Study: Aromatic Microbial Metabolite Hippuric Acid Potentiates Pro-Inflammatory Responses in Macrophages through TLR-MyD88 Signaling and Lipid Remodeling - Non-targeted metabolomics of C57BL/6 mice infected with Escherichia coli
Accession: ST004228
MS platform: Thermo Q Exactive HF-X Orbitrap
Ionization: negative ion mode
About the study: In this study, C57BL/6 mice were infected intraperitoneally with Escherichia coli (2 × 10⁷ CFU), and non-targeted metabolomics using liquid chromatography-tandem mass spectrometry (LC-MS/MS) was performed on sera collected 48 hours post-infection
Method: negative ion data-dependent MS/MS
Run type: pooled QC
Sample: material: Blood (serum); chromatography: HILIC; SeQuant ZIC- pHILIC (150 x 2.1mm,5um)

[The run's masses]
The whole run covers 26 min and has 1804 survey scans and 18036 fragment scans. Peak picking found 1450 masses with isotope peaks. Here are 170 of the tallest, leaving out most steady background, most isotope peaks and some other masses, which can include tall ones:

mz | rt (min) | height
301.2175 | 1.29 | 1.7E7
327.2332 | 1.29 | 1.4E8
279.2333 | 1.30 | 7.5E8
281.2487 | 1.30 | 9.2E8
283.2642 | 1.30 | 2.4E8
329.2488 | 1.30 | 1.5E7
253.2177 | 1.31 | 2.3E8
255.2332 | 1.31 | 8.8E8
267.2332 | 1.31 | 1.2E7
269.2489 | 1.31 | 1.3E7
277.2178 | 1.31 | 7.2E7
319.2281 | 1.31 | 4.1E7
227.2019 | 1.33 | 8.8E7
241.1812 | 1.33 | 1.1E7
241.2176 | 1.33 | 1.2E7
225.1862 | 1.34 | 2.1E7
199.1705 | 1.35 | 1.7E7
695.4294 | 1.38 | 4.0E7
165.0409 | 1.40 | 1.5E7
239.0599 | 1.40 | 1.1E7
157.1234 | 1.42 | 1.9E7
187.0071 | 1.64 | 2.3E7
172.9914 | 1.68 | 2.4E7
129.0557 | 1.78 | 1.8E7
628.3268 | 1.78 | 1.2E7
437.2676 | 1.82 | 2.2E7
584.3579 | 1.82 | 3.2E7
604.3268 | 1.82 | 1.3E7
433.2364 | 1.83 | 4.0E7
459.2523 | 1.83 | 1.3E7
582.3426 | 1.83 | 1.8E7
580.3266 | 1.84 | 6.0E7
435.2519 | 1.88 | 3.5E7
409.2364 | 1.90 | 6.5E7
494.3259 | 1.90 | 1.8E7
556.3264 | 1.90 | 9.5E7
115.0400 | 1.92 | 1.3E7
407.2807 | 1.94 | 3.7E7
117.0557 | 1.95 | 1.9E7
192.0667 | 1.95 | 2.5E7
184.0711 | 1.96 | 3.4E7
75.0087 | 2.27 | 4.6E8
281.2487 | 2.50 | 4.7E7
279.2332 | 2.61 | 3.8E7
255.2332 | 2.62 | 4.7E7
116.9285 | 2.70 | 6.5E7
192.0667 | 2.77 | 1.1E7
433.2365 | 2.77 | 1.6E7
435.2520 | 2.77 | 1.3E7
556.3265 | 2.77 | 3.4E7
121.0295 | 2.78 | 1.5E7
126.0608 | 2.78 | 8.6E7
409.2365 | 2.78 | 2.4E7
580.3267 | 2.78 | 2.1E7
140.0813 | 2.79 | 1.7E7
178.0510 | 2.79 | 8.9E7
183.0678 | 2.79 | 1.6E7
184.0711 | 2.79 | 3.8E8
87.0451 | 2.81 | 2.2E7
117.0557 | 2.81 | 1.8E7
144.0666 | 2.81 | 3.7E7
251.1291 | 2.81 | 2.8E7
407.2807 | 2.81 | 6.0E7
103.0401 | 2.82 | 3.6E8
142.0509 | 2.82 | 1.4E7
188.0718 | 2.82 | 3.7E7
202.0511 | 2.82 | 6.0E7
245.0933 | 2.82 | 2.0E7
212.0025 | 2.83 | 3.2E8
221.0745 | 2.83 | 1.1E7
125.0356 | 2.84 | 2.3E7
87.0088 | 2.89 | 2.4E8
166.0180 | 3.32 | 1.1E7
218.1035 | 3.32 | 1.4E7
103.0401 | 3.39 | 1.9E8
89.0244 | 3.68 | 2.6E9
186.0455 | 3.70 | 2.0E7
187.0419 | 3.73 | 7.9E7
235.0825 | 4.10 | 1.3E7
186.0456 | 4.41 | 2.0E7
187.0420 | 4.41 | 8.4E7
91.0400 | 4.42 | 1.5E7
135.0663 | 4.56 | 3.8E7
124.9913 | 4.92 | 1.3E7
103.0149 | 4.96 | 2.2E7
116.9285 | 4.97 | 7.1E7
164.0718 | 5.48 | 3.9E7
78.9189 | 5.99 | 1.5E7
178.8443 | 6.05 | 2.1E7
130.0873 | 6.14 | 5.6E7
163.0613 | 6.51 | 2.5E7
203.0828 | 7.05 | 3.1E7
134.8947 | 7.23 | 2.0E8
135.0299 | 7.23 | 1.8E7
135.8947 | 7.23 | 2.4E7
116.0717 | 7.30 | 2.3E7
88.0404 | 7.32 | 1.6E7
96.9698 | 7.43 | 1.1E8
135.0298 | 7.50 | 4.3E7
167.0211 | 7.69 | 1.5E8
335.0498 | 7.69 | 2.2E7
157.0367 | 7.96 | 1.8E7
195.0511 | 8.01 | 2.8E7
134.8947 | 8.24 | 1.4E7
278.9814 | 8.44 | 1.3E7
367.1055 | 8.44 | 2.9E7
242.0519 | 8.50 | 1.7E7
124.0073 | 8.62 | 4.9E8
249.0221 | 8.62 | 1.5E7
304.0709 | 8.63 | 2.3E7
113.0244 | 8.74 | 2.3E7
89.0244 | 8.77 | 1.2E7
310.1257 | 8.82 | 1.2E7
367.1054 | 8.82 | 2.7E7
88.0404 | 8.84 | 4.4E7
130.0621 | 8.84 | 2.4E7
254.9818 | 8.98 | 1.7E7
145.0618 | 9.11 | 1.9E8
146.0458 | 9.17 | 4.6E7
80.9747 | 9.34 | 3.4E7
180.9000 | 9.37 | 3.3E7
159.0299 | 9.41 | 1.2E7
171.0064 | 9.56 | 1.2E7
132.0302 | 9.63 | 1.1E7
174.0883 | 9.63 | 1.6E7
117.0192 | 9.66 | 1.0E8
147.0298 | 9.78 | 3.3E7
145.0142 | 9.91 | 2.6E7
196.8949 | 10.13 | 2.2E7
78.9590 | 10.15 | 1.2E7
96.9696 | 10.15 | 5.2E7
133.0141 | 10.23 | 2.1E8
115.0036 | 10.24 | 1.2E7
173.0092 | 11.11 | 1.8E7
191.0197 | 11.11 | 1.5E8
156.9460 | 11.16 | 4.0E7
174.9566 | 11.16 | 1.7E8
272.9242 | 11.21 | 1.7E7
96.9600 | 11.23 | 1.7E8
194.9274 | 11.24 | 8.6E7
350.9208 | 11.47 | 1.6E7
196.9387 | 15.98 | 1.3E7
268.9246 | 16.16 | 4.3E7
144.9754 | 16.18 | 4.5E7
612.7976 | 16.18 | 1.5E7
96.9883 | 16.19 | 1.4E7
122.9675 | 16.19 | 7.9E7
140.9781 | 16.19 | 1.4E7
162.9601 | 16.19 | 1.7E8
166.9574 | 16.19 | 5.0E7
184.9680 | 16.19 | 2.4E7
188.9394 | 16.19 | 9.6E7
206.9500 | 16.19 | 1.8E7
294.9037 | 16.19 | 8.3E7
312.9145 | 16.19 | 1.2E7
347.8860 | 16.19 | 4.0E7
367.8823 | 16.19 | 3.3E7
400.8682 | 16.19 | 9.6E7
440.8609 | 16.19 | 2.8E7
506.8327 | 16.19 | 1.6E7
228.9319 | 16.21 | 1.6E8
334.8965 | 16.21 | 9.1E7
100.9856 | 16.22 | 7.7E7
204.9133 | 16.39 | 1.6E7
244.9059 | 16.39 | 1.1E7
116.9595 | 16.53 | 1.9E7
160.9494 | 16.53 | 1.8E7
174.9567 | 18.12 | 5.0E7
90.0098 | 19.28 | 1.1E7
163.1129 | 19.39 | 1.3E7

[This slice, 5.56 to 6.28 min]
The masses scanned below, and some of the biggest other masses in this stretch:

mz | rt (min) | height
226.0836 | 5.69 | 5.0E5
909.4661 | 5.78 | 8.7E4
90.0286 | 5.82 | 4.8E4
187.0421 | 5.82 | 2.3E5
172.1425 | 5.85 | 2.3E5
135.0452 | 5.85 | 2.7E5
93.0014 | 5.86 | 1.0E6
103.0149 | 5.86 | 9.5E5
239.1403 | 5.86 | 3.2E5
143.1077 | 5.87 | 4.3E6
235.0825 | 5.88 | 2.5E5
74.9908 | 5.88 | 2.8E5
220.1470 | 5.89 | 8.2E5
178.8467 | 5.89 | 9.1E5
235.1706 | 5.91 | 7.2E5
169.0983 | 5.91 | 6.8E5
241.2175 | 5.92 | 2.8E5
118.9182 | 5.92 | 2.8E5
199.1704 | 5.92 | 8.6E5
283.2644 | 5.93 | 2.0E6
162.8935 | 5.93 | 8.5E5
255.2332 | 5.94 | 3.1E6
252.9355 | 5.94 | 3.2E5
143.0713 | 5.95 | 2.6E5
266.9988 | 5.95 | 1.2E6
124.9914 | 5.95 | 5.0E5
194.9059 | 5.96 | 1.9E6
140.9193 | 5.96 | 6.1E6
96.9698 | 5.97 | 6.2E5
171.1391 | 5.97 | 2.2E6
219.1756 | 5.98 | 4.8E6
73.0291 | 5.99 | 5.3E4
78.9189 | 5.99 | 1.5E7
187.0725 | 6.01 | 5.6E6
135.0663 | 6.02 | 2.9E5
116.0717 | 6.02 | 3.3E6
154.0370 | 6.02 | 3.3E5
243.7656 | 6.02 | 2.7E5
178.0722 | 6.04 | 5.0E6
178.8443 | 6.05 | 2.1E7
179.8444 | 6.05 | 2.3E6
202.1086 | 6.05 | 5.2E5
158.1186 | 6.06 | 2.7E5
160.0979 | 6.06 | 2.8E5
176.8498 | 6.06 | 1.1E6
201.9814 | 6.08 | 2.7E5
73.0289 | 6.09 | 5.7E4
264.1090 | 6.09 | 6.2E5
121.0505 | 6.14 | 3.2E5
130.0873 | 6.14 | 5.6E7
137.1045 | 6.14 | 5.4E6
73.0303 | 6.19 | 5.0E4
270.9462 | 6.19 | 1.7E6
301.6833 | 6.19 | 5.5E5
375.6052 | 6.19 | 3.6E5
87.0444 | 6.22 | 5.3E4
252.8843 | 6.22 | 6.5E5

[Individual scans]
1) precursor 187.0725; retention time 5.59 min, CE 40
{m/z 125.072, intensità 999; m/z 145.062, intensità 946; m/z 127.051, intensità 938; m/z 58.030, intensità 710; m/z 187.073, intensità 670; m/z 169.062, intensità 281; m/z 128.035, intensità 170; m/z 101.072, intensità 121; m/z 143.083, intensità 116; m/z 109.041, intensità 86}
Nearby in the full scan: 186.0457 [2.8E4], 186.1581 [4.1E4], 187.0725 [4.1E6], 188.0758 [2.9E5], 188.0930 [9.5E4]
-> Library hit: Aceglutamide; C7H12N2O4; [M-H]-; CC(=O)NC(CCC(N)=O)C(=O)O.
Fragment ions:
- 187.073 precursor
- 169.062 C7H9N2O3-
- 145.062 C5H9N2O3-
- 143.083 C6H11N2O2-
- 128.035 C5H6NO3-
- 127.051 C5H7N2O2-
- 125.072 C6H9N2O-
- 109.041 C5H5N2O-
- 101.072 C4H9N2O-
- 58.030 C2H4NO-

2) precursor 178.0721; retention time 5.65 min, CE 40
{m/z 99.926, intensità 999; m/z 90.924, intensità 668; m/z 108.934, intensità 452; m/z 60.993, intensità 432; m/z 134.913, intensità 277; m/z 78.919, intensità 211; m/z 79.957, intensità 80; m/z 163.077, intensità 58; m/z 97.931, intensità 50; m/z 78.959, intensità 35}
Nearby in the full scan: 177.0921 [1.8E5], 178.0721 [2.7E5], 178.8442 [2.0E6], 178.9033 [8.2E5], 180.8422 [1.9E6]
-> Ion formula probably C6H12NO5-. Much of the strong signal is not assigned to this ion.

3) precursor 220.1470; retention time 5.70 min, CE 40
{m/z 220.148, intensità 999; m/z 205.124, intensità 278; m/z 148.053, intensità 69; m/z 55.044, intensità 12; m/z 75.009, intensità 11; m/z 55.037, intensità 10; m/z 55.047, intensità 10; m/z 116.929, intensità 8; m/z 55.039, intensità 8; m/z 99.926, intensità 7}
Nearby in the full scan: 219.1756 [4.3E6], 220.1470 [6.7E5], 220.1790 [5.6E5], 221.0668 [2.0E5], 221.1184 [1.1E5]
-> Candidate ion formulas, none certain: C10H23NO2P-, score 0.08.

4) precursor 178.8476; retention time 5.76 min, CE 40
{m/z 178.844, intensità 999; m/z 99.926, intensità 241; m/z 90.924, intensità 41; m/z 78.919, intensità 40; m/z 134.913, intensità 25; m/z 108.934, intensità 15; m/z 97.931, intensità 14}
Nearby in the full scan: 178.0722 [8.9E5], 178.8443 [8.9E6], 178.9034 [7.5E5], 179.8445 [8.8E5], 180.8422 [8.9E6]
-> Likely inorganic or metal-containing ion. The spectrum may be mixed.

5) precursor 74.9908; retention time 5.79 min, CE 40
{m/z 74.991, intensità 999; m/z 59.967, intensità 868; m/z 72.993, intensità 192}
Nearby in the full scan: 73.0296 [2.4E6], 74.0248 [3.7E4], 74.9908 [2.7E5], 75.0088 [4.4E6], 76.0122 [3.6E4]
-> [M-H]- of C2H4OS; best candidate, uncertain: Thioacetic acid, CC(=O)S. A better scan would help confirm this. The spectrum may be mixed.
Candidates for C2H4OS [M-H]-, with the chance of each:
- 69% Thioacetic acid, CC(=O)S
- 31% none of these

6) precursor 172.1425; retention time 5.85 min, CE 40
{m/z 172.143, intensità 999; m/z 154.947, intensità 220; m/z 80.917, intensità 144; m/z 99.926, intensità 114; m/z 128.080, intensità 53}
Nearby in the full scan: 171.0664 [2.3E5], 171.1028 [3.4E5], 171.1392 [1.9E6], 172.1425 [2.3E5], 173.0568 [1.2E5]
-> The ion is C10H19O2-. The selected precursor is its M+1 isotope peak.

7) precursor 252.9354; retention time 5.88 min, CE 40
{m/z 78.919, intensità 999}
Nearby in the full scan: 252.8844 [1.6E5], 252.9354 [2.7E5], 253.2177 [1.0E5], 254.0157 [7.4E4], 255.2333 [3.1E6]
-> Likely formula C6H7BrO6 ([M-H]-, ion C6H6BrO6-). The spectrum may be mixed.
Fragment ions:
- 78.919 Br-
Candidates, with the chance of each:
- 15% O=C1OC(C(O)(Br)CO)C(O)=C1O as [M-H]-
- 8% 2-bromobut-2-enedioic acid, O=C(O)C=C(Br)C(=O)O as [M+CH3COO]-
- 77% none of these

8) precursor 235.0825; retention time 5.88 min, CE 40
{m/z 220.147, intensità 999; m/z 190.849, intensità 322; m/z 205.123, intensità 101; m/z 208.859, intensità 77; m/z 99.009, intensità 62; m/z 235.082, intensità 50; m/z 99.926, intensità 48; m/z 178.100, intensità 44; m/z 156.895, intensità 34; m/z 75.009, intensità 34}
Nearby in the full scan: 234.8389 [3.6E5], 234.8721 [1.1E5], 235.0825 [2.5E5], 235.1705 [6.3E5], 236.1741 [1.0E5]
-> Ion formula probably C9H15O7-. The call may need more than this one scan. Much of the strong signal is not assigned to this ion. The spectrum may be mixed.

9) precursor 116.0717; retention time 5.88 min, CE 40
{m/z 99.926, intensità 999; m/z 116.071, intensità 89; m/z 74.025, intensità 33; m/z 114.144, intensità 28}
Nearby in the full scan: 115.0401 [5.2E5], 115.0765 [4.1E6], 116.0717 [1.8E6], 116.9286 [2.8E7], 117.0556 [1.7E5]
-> Likely formula C5H11NO2 ([M-H]-, ion C5H10NO2-). Much of the strong signal is not assigned to this ion.

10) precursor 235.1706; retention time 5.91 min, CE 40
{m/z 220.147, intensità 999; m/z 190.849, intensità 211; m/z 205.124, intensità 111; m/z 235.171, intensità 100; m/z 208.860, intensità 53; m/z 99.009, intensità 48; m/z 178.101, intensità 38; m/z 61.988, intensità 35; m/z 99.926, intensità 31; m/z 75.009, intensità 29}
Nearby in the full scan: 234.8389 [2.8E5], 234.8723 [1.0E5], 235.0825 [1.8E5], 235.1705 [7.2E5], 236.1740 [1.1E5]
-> Likely formula C15H24O2 ([M-H]-, ion C15H23O2-). A better scan would help confirm this.
Fragment ions:
- 235.171 precursor
- 220.147 C14H20O2-•
- 205.124 C13H17O2-
Candidates for C15H24O2 [M-H]-, with the chance of each:
- 35% 2,6-di-tert-butyl-4-methoxyphenol, COc1cc(C(C)(C)C)c(O)c(C(C)(C)C)c1
- 26% 2,5-Di-tert-butyl-4-methoxyphenol, COc1cc(C(C)(C)C)c(O)cc1C(C)(C)C
- 4% 3,5-ditert-butyl-4-methoxyphenol, COc1c(C(C)(C)C)cc(O)cc1C(C)(C)C
- 4% 2,3-ditert-butyl-4-methoxyphenol, COc1ccc(O)c(C(C)(C)C)c1C(C)(C)C
- 31% none of these

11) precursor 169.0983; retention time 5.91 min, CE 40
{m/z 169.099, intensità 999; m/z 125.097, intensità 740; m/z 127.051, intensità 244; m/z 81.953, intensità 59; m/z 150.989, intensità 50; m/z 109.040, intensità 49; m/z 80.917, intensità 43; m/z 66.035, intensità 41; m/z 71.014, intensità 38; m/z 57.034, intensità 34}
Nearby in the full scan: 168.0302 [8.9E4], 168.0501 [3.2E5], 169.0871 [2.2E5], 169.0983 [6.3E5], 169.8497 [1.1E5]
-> The ion is C8H13N2O2-.

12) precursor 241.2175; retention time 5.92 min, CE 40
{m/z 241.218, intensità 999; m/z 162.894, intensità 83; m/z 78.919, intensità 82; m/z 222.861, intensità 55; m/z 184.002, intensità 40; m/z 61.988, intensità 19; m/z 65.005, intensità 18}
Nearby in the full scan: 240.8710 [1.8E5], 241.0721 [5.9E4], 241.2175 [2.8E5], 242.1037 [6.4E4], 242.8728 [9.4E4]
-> The ion is C15H29O2-. The spectrum may be mixed.

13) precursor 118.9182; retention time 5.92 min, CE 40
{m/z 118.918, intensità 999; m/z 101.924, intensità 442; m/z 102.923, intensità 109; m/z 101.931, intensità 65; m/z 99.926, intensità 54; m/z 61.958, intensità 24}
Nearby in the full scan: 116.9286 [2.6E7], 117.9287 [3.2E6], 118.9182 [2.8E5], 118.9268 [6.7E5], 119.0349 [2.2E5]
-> Likely inorganic or metal-containing ion. The spectrum may be mixed.

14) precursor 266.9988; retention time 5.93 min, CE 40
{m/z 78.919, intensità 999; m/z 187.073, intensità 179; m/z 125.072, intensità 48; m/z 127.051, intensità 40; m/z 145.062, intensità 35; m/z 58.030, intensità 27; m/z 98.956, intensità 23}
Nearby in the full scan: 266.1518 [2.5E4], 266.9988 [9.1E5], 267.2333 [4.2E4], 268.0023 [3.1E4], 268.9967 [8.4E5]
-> Ion formula probably C7H12BrN2O4-.
Fragment ions:
- 187.073 C7H11N2O4-
- 127.051 C5H7N2O2-
- 125.072 C6H9N2O-
- 78.919 Br-
Candidates for C7H13BrN2O4 [M-H]-, with the chance of each:
- 6% NC(=O)CCC(NC(O)CBr)C(=O)O (in silico)
- 5% NC(=O)CCC(NCC(O)Br)C(=O)O (in silico)
- 89% none of these

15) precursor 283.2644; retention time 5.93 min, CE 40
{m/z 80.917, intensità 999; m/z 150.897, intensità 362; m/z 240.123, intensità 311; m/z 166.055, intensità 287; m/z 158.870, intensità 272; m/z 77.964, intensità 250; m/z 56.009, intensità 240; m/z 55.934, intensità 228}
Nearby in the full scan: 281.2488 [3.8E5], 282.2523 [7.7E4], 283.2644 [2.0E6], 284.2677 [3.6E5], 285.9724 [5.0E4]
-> Ion formula probably C18H35O2-. Much of the strong signal is not assigned to this ion.

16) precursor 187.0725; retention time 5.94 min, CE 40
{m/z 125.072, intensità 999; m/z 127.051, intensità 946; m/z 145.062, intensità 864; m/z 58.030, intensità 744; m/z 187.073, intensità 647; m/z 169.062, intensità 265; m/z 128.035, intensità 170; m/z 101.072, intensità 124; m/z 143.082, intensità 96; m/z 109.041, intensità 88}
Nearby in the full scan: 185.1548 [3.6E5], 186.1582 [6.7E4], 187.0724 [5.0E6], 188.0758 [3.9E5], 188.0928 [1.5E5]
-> Neutral formula C7H12N2O4 ([M-H]-); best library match Aceglutamide, SMILES CC(=O)NC(CCC(N)=O)C(=O)O.
Fragment ions:
- 187.073 precursor
- 169.062 C7H9N2O3-
- 145.062 C5H9N2O3-
- 143.082 C6H11N2O2-
- 128.035 C5H6NO3-
- 127.051 C5H7N2O2-
- 125.072 C6H9N2O-
- 109.041 C5H5N2O-
- 101.072 C4H9N2O-
- 58.030 C2H4NO-

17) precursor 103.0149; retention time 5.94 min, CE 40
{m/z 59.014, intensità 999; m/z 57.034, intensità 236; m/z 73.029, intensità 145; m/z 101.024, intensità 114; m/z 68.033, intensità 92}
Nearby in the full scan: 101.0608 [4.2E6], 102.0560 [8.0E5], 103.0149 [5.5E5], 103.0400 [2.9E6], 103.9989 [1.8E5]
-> Likely formula C2H4N2O3 ([M-H]-, ion C2H3N2O3-). The spectrum may be mixed.

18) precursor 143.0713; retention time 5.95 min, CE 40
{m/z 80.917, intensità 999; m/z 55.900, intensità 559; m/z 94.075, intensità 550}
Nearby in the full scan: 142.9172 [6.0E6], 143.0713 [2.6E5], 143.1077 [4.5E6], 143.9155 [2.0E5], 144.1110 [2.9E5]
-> Ion formula probably C7H11O3-. The spectrum may be mixed.

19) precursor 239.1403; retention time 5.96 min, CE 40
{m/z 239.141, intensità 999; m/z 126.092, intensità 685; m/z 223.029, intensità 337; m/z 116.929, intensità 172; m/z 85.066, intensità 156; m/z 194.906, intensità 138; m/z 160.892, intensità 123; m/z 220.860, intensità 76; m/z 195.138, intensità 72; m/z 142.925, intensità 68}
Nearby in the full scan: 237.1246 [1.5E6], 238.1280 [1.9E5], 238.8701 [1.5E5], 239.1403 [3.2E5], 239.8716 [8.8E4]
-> Ion formula probably C12H19N2O3-.

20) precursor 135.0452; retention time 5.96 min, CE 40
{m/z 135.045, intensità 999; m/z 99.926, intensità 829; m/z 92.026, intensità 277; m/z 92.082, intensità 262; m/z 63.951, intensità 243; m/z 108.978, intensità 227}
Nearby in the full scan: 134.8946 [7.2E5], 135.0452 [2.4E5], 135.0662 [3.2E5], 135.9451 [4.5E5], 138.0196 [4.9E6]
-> Ion formula probably C8H7O2-. The spectrum may be mixed.

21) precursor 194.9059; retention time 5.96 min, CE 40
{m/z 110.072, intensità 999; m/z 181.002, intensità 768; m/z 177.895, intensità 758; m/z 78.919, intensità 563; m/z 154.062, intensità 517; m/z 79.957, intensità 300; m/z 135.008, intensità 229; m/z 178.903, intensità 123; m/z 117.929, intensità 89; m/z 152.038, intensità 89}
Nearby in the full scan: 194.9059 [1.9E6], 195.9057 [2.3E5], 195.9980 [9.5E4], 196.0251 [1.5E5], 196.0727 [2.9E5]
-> Not annotated.

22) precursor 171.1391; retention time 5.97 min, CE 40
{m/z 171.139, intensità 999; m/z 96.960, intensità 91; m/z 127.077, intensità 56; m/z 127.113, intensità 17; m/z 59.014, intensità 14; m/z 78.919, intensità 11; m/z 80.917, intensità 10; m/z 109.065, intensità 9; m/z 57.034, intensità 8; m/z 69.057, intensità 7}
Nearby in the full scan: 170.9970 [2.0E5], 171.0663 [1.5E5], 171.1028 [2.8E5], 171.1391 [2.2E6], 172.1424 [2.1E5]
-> Likely formula C10H20O2 ([M-H]-, ion C10H19O2-).

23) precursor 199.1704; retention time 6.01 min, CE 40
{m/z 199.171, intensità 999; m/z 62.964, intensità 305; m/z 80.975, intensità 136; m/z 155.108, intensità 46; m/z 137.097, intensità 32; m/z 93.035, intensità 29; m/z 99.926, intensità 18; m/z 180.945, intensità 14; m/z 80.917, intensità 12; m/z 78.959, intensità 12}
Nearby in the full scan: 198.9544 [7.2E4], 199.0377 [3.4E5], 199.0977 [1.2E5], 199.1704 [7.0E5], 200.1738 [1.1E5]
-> Likely formula C12H24O2 ([M-H]-, ion C12H23O2-).

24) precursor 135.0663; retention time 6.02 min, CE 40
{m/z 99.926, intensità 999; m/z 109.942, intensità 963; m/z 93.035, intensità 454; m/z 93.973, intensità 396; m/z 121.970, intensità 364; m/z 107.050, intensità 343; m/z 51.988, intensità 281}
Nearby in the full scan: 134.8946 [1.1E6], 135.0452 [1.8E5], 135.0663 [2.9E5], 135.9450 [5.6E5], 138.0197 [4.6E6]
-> Ion formula probably C5H11O4-. The spectrum may be mixed.

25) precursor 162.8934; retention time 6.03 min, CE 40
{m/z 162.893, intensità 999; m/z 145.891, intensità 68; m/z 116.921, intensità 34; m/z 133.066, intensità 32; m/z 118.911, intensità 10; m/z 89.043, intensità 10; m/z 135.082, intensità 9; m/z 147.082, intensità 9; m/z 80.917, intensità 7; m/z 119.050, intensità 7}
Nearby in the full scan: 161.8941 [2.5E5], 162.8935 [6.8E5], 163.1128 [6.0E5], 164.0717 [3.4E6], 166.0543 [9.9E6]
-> No confident match or formula. The spectrum may be mixed.

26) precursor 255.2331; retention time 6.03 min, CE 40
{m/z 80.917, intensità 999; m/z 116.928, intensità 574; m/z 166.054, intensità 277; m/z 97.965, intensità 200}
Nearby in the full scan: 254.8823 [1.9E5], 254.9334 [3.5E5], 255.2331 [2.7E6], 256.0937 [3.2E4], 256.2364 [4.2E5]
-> Ion formula probably C16H31O2-. Much of the strong signal is not assigned to this ion.

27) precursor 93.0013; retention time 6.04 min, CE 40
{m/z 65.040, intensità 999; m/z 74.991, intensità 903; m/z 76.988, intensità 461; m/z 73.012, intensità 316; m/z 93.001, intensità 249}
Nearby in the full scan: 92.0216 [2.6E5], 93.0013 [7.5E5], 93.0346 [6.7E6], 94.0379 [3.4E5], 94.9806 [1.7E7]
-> Ion formula probably C2H5O2S-. Another ion of the same compound would help confirm this. The spectrum may be mixed.

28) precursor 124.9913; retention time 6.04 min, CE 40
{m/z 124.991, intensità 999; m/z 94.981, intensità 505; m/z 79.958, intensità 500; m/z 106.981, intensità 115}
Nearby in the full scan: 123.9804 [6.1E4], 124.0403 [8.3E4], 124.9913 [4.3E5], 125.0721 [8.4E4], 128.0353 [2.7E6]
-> Likely Isethionic acid, O=S(=O)(O)CCO (C2H6O4S, [M-H]-).
Fragment ions:
- 124.991 precursor
- 106.981 C2H3O3S-
- 94.981 CH3O3S-
Candidates for C2H6O4S [M-H]-, with the chance of each:
- 88% Isethionic acid, O=S(=O)(O)CCO
- 12% none of these

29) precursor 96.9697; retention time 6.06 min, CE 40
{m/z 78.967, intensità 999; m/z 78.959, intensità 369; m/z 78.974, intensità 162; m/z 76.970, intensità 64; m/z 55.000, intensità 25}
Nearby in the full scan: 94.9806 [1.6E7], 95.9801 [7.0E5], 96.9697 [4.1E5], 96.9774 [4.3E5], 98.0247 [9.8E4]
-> Likely inorganic or metal-containing ion. The spectrum may be mixed.

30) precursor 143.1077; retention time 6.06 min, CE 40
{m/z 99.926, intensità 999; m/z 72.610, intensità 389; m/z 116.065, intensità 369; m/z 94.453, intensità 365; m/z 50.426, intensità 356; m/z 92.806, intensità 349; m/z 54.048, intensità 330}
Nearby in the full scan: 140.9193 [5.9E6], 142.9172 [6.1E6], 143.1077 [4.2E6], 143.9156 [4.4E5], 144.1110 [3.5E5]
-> Ion formula probably C8H15O2-. Much of the strong signal is not assigned to this ion. The spectrum may be mixed.

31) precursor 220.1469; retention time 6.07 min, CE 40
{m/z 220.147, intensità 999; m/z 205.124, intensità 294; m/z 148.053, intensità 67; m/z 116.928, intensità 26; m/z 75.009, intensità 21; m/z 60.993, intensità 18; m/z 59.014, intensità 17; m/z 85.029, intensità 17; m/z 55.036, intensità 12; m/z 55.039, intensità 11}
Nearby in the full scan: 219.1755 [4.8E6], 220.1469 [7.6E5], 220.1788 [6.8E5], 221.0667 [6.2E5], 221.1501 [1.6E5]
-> No confident match or formula. The spectrum may be mixed.

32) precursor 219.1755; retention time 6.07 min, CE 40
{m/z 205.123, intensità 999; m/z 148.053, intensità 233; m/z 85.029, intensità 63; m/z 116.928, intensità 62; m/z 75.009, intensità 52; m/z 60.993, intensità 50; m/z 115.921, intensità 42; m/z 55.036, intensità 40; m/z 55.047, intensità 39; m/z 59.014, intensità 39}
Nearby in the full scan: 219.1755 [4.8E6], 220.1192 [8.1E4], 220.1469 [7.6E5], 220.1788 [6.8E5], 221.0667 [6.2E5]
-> Ion formula probably C15H23O-. Much of the strong signal is not assigned to this ion.

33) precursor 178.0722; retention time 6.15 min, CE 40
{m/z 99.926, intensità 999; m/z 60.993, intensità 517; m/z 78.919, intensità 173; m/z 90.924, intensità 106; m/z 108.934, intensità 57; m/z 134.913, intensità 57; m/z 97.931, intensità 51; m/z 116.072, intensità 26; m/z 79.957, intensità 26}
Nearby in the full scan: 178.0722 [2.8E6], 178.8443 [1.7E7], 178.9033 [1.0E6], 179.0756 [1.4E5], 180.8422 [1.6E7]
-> Ion formula probably C6H12NO5-. Much of the strong signal is not assigned to this ion.

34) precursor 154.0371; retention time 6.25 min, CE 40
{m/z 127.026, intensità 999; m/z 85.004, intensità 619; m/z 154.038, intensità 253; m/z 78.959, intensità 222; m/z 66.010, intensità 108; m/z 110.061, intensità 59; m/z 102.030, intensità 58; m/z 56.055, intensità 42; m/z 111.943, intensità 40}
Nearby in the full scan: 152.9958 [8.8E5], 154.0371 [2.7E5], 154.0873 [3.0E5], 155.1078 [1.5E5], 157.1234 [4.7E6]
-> Neutral losses: HCN to 127.026. The spectrum may be mixed.

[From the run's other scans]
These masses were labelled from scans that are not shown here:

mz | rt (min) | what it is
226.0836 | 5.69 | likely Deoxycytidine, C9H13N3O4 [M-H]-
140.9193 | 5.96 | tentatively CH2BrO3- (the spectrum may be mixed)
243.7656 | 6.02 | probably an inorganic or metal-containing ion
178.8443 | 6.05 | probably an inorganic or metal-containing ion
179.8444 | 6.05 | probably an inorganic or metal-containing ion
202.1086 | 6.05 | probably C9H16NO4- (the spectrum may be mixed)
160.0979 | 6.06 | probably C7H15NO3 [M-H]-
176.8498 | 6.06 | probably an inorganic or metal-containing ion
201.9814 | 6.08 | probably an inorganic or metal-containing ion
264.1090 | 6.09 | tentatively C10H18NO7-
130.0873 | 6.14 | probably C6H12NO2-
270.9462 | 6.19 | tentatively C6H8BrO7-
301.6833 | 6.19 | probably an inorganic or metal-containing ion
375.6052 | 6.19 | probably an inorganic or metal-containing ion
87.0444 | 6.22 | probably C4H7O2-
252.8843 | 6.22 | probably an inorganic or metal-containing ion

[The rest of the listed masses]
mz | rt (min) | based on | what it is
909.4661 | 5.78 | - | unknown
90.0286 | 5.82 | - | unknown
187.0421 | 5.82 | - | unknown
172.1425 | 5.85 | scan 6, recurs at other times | perhaps an isotope peak of C10H19O2- (perhaps background, or a peak's tail)
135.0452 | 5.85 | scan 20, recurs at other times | tentatively C8H7O2- (the spectrum may be mixed) (perhaps background, or a peak's tail)
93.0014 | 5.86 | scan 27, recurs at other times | tentatively C2H5O2S- (the spectrum may be mixed) (perhaps background, or a peak's tail)
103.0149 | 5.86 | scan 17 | probably C2H4N2O3 [M-H]- (the spectrum may be mixed)
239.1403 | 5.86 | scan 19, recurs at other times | tentatively C12H19N2O3- (perhaps background, or a peak's tail)
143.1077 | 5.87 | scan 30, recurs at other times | tentatively C8H15O2- (the spectrum may be mixed) (perhaps background, or a peak's tail)
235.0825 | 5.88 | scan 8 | tentatively C9H15O7- (the spectrum may be mixed)
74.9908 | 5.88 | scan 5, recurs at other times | tentatively Thioacetic acid, C2H4OS [M-H]- (the spectrum may be mixed) (perhaps background, or a peak's tail)
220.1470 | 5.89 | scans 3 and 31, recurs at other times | unknown (perhaps background, or a peak's tail)
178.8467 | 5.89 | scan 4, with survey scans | probably an isotope peak of 176.8498
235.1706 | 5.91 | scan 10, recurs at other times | probably C15H24O2 [M-H]- (perhaps background, or a peak's tail)
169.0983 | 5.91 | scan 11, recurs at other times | probably C8H13N2O2- (perhaps background, or a peak's tail)
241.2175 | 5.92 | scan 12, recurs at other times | probably C15H29O2- (the spectrum may be mixed) (perhaps background, or a peak's tail)
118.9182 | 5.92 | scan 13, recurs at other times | probably an inorganic or metal-containing ion (perhaps background, or a peak's tail)
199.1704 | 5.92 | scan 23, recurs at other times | probably C12H24O2 [M-H]- (perhaps background, or a peak's tail)
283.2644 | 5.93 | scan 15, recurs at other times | tentatively C18H35O2- (the spectrum may be mixed) (perhaps background, or a peak's tail)
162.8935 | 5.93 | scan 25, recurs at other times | unknown (perhaps background, or a peak's tail)
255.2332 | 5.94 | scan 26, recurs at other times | tentatively C16H31O2- (the spectrum may be mixed) (perhaps background, or a peak's tail)
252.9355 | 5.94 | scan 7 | probably C6H7BrO6 [M-H]- (the spectrum may be mixed)
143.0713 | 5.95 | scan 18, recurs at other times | tentatively C7H11O3- (the spectrum may be mixed) (perhaps background, or a peak's tail)
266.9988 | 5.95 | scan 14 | tentatively C7H12BrN2O4-
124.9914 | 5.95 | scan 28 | likely Isethionic acid, C2H6O4S [M-H]-
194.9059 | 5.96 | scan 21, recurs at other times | unknown (perhaps background, or a peak's tail)
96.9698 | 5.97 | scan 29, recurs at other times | probably an inorganic or metal-containing ion (perhaps background, or a peak's tail)
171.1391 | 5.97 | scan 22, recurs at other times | probably C10H20O2 [M-H]- (perhaps background, or a peak's tail)
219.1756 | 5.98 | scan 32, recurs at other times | tentatively C15H23O- (the spectrum may be mixed) (perhaps background, or a peak's tail)
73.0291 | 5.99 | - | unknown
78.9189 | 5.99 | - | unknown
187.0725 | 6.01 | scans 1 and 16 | putatively Aceglutamide, C7H12N2O4 [M-H]-
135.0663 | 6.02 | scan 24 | tentatively C5H11O4- (the spectrum may be mixed)
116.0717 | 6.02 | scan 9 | probably C5H11NO2 [M-H]- (the spectrum may be mixed)
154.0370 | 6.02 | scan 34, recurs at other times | unknown (perhaps background, or a peak's tail)
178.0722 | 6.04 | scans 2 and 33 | tentatively C6H12NO5- (the spectrum may be mixed)
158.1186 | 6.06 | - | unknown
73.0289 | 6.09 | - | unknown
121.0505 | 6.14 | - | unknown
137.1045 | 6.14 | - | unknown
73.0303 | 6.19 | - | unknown